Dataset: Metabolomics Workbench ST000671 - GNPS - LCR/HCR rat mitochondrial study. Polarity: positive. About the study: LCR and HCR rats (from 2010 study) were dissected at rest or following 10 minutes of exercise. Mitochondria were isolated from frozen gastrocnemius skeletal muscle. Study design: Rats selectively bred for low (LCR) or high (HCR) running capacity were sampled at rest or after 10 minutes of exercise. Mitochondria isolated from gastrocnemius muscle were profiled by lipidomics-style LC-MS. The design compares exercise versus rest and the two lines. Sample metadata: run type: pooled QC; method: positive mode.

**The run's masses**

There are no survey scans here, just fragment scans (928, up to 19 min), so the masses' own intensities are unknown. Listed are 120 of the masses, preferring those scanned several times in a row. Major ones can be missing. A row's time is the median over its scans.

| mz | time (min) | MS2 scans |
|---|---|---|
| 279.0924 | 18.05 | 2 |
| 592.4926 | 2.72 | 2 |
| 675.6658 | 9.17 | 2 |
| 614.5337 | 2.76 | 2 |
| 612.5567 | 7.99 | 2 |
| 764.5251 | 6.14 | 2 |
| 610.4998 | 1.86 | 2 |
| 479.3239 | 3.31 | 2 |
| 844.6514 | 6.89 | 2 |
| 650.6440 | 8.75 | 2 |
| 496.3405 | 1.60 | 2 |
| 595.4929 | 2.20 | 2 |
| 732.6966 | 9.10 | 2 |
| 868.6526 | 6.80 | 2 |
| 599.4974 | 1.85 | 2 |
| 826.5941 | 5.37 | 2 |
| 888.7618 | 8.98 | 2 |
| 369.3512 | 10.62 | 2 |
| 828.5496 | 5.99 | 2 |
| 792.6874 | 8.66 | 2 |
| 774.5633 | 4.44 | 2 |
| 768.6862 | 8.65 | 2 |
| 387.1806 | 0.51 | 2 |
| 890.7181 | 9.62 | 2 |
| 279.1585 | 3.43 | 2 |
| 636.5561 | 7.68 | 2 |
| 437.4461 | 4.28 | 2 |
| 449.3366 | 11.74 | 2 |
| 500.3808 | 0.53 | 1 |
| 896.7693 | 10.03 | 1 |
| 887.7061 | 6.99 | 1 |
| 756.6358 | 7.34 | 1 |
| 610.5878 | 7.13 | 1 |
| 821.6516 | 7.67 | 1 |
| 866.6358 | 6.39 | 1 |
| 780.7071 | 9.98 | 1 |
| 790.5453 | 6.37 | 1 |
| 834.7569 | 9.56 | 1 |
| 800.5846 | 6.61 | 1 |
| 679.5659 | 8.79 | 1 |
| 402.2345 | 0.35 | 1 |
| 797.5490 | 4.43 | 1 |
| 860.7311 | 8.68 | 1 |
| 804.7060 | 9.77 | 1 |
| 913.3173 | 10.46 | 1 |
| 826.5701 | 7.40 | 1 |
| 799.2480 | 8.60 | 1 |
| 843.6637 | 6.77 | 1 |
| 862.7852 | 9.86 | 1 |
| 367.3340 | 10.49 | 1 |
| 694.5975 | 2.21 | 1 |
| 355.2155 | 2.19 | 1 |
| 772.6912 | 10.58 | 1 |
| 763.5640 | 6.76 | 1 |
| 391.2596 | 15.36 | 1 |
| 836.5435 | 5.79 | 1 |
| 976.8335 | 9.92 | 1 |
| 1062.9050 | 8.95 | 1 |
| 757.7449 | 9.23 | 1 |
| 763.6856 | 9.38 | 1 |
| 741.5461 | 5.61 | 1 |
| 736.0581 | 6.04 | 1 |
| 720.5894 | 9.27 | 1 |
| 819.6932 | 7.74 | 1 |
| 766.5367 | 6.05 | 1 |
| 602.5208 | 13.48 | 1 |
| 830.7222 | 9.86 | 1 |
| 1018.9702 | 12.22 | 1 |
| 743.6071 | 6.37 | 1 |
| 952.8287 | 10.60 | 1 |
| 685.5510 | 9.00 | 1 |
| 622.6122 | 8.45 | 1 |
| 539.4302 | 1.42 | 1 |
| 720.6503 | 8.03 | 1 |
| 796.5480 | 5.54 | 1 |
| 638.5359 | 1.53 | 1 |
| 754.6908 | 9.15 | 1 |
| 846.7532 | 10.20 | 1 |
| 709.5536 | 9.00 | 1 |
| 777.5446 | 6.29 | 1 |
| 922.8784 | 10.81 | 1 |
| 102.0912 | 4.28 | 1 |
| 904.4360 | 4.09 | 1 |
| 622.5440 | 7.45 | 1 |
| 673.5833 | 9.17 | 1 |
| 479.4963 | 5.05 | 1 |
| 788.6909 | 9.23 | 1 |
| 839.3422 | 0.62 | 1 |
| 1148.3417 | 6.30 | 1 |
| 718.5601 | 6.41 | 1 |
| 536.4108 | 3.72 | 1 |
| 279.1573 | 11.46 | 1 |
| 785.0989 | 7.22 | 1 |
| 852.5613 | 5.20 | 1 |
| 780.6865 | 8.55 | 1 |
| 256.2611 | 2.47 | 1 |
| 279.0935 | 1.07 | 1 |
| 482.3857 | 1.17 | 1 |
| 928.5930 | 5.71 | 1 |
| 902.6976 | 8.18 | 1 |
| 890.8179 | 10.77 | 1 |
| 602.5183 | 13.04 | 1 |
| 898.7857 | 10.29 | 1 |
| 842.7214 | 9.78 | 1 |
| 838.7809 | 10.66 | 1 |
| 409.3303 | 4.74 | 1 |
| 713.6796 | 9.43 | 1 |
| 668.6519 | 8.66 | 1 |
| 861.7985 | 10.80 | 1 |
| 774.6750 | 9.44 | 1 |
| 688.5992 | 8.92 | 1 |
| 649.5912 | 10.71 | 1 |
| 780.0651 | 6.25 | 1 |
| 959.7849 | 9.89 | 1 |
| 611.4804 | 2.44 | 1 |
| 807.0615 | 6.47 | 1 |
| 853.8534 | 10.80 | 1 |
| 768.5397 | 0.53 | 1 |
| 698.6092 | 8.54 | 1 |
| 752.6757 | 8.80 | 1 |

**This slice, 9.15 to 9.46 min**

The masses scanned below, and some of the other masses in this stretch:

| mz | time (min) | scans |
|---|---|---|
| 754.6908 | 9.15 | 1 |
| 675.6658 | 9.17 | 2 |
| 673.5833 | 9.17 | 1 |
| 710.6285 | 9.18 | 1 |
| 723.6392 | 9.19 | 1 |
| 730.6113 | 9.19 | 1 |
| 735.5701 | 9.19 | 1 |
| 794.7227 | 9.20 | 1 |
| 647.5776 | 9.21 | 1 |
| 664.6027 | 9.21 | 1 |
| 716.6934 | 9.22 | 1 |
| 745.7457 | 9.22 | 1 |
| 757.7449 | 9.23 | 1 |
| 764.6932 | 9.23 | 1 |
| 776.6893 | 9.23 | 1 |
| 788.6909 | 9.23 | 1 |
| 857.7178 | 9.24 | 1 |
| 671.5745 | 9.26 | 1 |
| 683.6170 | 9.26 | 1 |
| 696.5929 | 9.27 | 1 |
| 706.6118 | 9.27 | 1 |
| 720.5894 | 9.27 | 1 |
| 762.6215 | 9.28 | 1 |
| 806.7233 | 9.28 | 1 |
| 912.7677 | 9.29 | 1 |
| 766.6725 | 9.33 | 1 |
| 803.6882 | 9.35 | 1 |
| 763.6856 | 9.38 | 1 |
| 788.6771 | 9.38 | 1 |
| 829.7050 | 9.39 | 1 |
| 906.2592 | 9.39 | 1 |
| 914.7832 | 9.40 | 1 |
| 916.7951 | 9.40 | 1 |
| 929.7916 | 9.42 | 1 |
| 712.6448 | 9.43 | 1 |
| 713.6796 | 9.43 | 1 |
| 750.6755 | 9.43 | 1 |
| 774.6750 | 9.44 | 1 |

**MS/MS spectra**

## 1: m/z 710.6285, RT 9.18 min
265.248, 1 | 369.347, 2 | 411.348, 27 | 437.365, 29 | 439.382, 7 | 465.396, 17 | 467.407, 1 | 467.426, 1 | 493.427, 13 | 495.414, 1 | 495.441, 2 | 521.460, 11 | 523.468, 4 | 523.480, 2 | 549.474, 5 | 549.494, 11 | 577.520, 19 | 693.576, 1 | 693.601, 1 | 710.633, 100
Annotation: [M+NH4]+ of TG 40:1, C43H80O6 (rule-based lipid annotation).
Peak assignments:
m/z 411.348 C25H47O4+
m/z 437.365 C27H49O4+
m/z 439.382 C27H51O4+
m/z 465.396 C29H53O4+
m/z 493.427 C31H57O4+
m/z 495.441 C31H59O4+
m/z 521.460 C33H61O4+
m/z 549.474 C34H63NO4+•
m/z 577.520 C37H69O4+
m/z 693.601 C43H81O6+ (NH3 lost)
m/z 710.633 C43H84NO6+ precursor

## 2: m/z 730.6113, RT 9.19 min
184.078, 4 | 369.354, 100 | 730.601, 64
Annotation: A weak lead: CE 22:6;O, C49H76O3, [M+NH4]+. A better scan would help confirm this. (p = 0.69).
Peak assignments:
m/z 369.354 C27H45+

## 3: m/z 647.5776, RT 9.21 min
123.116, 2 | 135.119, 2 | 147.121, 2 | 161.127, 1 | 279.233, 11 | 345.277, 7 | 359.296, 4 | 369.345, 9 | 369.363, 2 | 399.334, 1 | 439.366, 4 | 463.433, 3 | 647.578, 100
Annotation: Likely formula C45H74O2 ([M+H]+, ion C45H75O2+).

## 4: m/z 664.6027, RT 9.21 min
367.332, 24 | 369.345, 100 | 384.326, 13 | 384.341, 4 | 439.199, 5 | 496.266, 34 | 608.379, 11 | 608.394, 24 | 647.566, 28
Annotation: Elutes with scan 3, and together they fit one molecule, C45H74O2, as [M+H]+ there and [M+NH4]+ here. That would make the ion C45H78NO2+.

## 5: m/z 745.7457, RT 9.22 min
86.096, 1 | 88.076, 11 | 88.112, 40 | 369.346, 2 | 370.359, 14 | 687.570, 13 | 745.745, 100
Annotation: By mass alone: 88.112 C5H14N+, 88.076 C4H10NO+. No confident formula. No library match.

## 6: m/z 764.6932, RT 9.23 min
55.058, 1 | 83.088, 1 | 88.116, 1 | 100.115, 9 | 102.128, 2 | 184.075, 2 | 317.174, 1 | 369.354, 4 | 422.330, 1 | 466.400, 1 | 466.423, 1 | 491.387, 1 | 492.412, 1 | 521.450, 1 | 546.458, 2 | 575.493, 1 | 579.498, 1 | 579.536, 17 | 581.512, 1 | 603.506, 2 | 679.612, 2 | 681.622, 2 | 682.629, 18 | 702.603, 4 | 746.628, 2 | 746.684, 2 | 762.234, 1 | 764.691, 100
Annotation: Precursor loses H2O to 746.684. By mass alone: 102.128 C6H16N+. No confident formula. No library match.

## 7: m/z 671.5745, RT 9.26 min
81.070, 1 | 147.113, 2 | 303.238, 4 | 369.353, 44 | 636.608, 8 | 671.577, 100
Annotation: Probably CE 20:5, C47H74O2, as [M+H]+. (p = 0.72).
Peak assignments:
m/z 369.353 C27H45+
m/z 671.577 C47H75O2+ precursor

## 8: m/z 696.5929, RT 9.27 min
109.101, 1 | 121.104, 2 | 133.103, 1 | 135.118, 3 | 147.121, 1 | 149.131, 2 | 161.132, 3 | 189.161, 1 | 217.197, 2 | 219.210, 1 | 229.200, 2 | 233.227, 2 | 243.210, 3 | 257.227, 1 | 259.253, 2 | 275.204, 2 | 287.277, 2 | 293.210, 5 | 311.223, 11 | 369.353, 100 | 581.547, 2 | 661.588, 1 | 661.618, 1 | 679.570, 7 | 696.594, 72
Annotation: Likely formula C45H74O4 ([M+NH4]+, ion C45H78NO4+). (p = 0.98).
Peak assignments:
m/z 293.210 C18H29O3+
m/z 311.223 C18H31O4+
m/z 369.353 C27H45+
m/z 679.570 C45H75O4+ (NH3 lost)
m/z 696.594 C45H78NO4+ precursor

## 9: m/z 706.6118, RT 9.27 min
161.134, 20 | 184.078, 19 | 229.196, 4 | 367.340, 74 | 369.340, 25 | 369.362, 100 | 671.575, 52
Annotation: Composition C47H80NO3+; not identified further. A better scan would help confirm this. (p = 0.97).
Peak assignments:
m/z 229.196 C17H25+
m/z 369.340 C26H43N+•
m/z 671.575 C47H75O2+ (H2O + NH3 lost)

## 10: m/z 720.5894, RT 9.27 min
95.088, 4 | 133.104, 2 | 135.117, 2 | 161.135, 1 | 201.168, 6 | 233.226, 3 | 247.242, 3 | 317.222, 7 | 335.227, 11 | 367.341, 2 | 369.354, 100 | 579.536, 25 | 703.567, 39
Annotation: Tentatively CCCCCC(O)C=CC1C(=O)C=CC1CC=CCCCC(=O)OC1CCC2(C)C(=CCC3C2CCC2(C)C(C(C)CCCC(C)C)CCC32)C1 or a related isomer (C47H74O4, [M+NH4]+). (p = 0.52). Class: Steroids and steroid derivatives.
Ranked candidates for C47H74O4 [M+NH4]+:
CCCCCC(O)C=CC1C(=O)C=CC1CC=CCCCC(=O)OC1CCC2(C)C(=CCC3C2CCC2(C)C(C(C)CCCC(C)C)CCC32)C1, p=48%
something else, p=52%
Peak assignments:
m/z 335.227 C23H29NO+•
m/z 369.354 C27H45+
m/z 579.536 C37H71O4+
m/z 703.567 C47H75O4+ (NH3 lost)

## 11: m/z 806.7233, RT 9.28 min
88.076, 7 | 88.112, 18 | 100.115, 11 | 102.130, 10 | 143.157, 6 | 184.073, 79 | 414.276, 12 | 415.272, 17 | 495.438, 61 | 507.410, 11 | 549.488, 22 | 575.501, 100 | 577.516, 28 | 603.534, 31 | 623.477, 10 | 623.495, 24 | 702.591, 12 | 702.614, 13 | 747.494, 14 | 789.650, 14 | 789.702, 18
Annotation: Precursor loses NH3 to 789.702. By mass alone: 88.112 C5H14N+, 88.076 C4H10NO+. No confident formula. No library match.

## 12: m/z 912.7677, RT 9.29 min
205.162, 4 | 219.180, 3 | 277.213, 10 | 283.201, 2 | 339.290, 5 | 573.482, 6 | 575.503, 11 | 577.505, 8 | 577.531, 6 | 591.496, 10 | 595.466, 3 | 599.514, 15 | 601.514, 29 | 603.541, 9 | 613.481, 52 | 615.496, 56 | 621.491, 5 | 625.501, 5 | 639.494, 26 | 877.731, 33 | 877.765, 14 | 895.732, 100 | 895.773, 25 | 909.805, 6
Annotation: Composition C57H102NO7+; not identified further.

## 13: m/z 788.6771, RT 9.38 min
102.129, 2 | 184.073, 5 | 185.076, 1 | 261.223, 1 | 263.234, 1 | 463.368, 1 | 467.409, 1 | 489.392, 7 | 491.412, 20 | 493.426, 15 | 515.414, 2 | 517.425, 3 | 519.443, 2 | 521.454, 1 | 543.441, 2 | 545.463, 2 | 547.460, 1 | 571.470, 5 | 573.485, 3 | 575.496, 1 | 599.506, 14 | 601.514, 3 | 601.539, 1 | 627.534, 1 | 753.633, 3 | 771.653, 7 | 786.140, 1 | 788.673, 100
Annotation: [M+NH4]+ of TG 46:4, C49H86O6 (rule-based lipid annotation).
Peak assignments:
m/z 261.223 C18H29O+
m/z 467.409 C29H55O4+
m/z 489.392 C31H53O4+
m/z 491.412 C31H55O4+
m/z 493.426 C31H57O4+
m/z 517.425 C33H57O4+
m/z 519.443 C33H59O4+
m/z 521.454 C33H61O4+
m/z 543.441 C35H59O4+
m/z 571.470 C37H63O4+
m/z 599.506 C39H67O4+
m/z 601.539 C36H73O6+
m/z 627.534 C41H71O4+
m/z 771.653 C49H87O6+ (NH3 lost)
m/z 788.673 C49H90NO6+ precursor

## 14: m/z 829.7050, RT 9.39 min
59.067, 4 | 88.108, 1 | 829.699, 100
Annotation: Best ion formula, uncertain: C51H93N2O6+. This ion alone may not settle the call.

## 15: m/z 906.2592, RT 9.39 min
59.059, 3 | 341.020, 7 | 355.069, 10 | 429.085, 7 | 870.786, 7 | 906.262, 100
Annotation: Reads as siloxane background ion. A better scan would help confirm this. (p = 0.93)

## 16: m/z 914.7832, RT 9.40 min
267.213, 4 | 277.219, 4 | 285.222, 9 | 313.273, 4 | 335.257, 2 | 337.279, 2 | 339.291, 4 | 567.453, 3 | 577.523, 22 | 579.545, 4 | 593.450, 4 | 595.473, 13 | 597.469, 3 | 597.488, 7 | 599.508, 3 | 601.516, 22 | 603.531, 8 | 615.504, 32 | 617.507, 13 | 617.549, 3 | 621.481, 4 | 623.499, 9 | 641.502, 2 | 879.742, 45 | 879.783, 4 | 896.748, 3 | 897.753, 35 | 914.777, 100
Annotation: Composition C57H104NO7+; not identified further. (p = 0.99).
Peak assignments:
m/z 267.213 C20H27+
m/z 285.222 C20H29O+
m/z 313.273 C19H37O3+
m/z 339.291 C21H39O3+
m/z 597.488 C39H65O4+
m/z 599.508 C39H67O4+
m/z 601.516 C39H69O4+
m/z 617.549 C40H73O4+
m/z 879.742 C57H99O6+ (H2O + NH3 lost)
m/z 897.753 C57H101O7+ (NH3 lost)
m/z 914.777 C57H104NO7+ precursor

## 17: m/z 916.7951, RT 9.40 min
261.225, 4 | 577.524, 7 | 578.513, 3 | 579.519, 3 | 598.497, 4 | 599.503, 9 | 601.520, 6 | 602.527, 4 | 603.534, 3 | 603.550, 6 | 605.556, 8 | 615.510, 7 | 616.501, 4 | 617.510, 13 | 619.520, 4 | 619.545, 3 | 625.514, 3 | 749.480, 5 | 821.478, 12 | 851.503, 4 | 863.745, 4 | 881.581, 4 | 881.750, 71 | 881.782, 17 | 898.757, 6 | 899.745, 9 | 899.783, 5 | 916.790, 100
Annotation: No confident formula. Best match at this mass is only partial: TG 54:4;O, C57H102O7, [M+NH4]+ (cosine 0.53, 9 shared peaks).

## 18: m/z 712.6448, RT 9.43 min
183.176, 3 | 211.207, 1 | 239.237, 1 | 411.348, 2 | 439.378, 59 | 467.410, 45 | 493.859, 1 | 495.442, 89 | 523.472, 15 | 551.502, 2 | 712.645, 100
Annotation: triacylglycerol; TG 40:0; C43H82O6; [M+NH4]+.
Peak assignments:
m/z 439.378 C27H51O4+
m/z 467.410 C29H55O4+
m/z 495.442 C31H59O4+
m/z 523.472 C33H63O4+
m/z 712.645 C43H86NO6+ precursor

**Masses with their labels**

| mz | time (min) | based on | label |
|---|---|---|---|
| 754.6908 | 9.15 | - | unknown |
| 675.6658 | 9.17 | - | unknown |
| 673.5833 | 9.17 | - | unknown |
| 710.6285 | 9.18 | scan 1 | TG 40:1, C43H80O6 [M+NH4]+ |
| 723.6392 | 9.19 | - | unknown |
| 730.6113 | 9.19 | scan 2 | tentatively CE 22:6;O, C49H76O3 [M+NH4]+ |
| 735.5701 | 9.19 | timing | probably [M+Na]+ of the molecule that gives 730.6113 (tentatively CE 22:6;O) |
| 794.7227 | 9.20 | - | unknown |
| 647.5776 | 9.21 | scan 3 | probably C45H74O2 [M+H]+ |
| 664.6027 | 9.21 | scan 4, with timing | probably [M+NH4]+ of the molecule that gives 647.5776 (C45H74O2) |
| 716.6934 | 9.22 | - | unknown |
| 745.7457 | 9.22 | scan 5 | unknown |
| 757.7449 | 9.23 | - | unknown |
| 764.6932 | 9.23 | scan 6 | unknown |
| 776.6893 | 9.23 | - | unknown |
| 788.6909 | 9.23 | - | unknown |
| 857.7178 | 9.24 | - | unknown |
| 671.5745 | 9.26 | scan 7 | likely CE 20:5, C47H74O2 [M+H]+ |
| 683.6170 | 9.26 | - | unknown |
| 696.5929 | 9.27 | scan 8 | probably C45H74O4 [M+NH4]+ |
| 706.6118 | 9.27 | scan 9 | probably C47H80NO3+ |
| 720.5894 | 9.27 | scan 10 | tentatively CCCCCC(O)C=CC1C(=O)C=CC1CC=CCCCC(=O)OC1CCC2(C)C(=CCC3C2CCC2(C)C(C(C)CCCC(C)C)CCC32)C1 or an isomer, C47H74O4 [M+NH4]+ |
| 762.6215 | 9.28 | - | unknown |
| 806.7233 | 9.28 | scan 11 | unknown |
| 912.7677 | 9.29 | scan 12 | probably C57H102NO7+ |
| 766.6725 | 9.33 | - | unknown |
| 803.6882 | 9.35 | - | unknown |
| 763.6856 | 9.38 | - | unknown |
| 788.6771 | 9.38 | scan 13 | TG 46:4, C49H86O6 [M+NH4]+ |
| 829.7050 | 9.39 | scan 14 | tentatively C51H93N2O6+ |
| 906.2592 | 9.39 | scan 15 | probably a siloxane background ion |
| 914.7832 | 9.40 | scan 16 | C57H104NO7+ |
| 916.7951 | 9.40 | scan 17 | unknown |
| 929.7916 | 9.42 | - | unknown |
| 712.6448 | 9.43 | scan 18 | TG 40:0, C43H82O6 [M+NH4]+ |
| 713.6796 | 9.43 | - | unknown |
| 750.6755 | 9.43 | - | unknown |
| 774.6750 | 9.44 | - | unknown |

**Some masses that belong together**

- At 9.19 min, 2 masses probably come from one molecule, tentatively CE 22:6;O (C49H76O3): 730.6113 [M+NH4]+ and 735.5701 [M+Na]+.
- At 9.21 min, 2 masses probably come from one molecule, C45H74O2: 647.5776 [M+H]+ and 664.6027 [M+NH4]+.